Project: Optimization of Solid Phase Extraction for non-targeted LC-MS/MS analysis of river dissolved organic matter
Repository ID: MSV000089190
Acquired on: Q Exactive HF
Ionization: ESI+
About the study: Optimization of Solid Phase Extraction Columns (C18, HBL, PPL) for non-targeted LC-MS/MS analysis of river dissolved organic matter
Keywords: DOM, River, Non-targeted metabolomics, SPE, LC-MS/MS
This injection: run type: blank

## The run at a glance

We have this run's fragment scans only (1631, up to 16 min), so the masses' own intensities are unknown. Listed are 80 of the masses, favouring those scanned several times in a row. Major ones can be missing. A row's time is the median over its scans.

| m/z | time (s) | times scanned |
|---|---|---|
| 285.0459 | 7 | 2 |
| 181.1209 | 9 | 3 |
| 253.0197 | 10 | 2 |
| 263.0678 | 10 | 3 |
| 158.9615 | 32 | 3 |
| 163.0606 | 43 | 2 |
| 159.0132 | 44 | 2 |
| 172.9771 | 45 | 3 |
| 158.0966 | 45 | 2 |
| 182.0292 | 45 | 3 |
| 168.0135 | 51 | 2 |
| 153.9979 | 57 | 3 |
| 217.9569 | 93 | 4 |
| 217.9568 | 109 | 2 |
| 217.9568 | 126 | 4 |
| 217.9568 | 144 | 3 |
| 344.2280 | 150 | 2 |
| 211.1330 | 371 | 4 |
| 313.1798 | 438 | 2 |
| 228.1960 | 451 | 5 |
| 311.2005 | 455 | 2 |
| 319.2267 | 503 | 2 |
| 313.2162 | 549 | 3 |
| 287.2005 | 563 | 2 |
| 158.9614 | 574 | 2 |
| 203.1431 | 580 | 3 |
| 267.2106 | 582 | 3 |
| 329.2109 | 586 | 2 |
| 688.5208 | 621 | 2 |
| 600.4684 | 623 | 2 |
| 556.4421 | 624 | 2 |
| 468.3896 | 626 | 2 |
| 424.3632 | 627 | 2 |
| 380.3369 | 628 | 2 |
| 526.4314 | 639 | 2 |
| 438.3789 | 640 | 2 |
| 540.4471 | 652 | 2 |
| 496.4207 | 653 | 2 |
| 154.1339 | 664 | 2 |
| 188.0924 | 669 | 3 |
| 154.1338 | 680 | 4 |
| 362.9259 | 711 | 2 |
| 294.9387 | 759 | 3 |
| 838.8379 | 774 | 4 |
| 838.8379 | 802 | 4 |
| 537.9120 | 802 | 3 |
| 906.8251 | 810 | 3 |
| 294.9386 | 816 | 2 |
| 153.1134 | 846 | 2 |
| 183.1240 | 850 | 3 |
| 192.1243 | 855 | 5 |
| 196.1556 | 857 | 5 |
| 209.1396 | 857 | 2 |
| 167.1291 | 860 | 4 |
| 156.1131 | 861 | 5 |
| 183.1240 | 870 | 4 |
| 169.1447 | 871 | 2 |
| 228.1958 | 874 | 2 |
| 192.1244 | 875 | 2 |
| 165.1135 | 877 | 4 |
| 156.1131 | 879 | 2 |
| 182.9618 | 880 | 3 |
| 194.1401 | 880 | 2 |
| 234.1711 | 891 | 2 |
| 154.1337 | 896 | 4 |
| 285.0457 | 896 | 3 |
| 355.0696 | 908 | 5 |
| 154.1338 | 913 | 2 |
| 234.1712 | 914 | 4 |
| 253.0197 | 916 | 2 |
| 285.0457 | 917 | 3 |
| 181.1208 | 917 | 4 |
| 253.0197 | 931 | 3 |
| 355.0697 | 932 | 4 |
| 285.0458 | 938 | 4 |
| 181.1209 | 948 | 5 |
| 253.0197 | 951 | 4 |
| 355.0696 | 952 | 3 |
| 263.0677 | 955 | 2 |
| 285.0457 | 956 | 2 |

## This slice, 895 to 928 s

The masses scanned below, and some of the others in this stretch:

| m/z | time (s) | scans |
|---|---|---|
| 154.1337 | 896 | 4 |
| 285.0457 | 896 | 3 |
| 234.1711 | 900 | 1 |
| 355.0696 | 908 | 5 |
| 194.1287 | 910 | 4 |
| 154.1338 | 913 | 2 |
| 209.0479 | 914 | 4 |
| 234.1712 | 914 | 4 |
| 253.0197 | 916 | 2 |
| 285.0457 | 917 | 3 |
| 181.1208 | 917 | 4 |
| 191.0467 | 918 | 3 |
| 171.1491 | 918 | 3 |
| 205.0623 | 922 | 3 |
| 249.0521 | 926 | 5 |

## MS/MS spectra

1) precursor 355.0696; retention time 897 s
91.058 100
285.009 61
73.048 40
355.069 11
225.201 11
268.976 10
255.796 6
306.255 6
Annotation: Likely siloxane background ion. (p = 0.95)

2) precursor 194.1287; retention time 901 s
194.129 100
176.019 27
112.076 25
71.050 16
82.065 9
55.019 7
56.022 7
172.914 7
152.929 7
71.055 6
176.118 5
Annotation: The ion is C10H16N3O+. This scan alone may not settle the call. (p = 0.96).
Structure candidates for C10H15N3O [M+H]+, most likely first:
- Sabcomeline, CON=C(C#N)C1CN2CCC1CC2 (0.16)
- 3-[2-cyanoethyl(4-oxobutyl)amino]propanenitrile, N#CCCN(CCC#N)CCCC=O (0.04)
- not listed (0.80)
Peaks:
- 55.019: C3H3O+
- 71.050: C4H7O+
- 82.065: C5H8N+
- 112.076: C6H10NO+ (C4H6N2 lost)
- 176.118: C10H14N3+ (H2O lost)
- 194.129: precursor

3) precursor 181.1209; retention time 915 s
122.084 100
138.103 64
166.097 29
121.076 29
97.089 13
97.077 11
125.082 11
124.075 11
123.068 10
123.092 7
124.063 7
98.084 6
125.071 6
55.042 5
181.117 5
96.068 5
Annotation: By mass alone: 166.097 C8H12N3O+, 138.103 C7H12N3+, 125.082 C5H9N4+, 123.092 C7H11N2+, 121.076 C7H9N2+. No formula scored well. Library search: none.

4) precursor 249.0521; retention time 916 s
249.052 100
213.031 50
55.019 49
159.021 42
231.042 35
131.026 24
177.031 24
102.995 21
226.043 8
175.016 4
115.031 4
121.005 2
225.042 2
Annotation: Ion formula probably C9H14O6P+. (p = 0.79).
Peaks:
- 55.019: C3H3O+
- 121.005: C3H6O3P+
- 159.021: C6H8O3P+ (C3H6O3 lost)
- 175.016: C6H8O4P+ (C3H6O2 lost)
- 177.031: C6H10O4P+ (C3H4O2 lost)
- 213.031: C9H10O4P+ (2 H2O lost)
- 231.042: C9H12O5P+ (H2O lost)
- 249.052: precursor

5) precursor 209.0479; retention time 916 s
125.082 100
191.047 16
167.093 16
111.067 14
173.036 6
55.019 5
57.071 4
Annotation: By mass alone: 111.067 C4H7N4+. No formula scored well. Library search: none.

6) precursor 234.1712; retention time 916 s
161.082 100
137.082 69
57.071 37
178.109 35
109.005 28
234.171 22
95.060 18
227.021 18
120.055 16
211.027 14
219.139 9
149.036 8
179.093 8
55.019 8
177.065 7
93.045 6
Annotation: Ion C12H20N5+, likely [M+H]+ of C12H19N5; structure open. (p = 0.73).
Peaks:
- 57.071: C4H9+
- 93.045: C5H5N2+
- 95.060: C5H7N2+
- 120.055: C6H6N3+
- 137.082: C6H9N4+ (C6H11N lost)
- 161.082: C8H9N4+ (C4H11N lost)
- 178.109: C8H12N5+ (C4H8 lost)
- 234.171: precursor

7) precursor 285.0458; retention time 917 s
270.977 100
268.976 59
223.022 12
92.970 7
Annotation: Likely inorganic or metal-containing ion. This scan alone may not settle the call. (p = 0.78)

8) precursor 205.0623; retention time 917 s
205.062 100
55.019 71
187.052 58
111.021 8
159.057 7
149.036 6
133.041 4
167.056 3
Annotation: Neutral losses: H2O to 187.052. By mass alone: 55.019 C3H3O+. Candidate ion formulas, none certain: C8H14O4P+ 0.45; C13H10NaO+ 0.17. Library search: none.

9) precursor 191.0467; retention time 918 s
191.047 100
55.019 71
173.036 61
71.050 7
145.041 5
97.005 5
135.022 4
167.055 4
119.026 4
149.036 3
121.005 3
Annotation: Ion formula probably C7H12O4P+. (p = 0.61).
Peaks:
- 55.019: C3H3O+
- 71.050: C4H7O+
- 97.005: CH6O3P+ (C6H6O lost)
- 121.005: C3H6O3P+ (C4H6O lost)
- 135.022: C4H8O3P+ (C3H4O lost)
- 149.036: C5H10O3P+ (C2H2O lost)
- 173.036: C7H10O3P+ (H2O lost)
- 191.047: precursor

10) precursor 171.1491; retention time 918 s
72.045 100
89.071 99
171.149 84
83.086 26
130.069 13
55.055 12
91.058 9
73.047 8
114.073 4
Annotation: Ion C9H19N2O+, likely [M+H]+ of C9H18N2O; structure open. (p = 0.89).
Structure candidates for C9H18N2O [M+H]+, most likely first:
- 3-Cyclohexyl-1,1-dimethylurea, CN(C)C(=O)NC1CCCCC1 (0.14)
- not listed (0.86)
Peaks:
- 55.055: C4H7+
- 72.045: C3H6NO+ (C6H13N lost)
- 83.086: C6H11+ (C3H8N2O lost)
- 89.071: C3H9N2O+ (C6H10 lost)
- 171.149: precursor

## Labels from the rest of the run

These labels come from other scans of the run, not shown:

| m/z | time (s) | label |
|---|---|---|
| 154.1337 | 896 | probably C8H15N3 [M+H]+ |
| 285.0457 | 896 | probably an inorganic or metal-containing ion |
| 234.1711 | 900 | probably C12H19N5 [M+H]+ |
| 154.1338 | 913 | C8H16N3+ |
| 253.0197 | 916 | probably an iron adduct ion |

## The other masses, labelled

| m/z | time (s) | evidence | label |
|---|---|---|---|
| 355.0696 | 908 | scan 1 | probably a siloxane background ion |
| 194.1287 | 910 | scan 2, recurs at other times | probably C10H16N3O+ (perhaps background, or a peak's tail) |
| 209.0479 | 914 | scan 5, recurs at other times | unknown (perhaps background, or a peak's tail) |
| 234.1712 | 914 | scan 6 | probably C12H19N5 [M+H]+ |
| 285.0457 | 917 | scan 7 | probably an inorganic or metal-containing ion |
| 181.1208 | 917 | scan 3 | unknown |
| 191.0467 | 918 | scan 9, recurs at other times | tentatively C7H12O4P+ (perhaps background, or a peak's tail) |
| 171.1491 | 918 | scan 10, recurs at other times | probably C9H18N2O [M+H]+ (perhaps background, or a peak's tail) |
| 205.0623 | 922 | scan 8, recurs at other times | unknown (perhaps background, or a peak's tail) |
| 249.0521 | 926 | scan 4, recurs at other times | tentatively C9H14O6P+ (perhaps background, or a peak's tail) |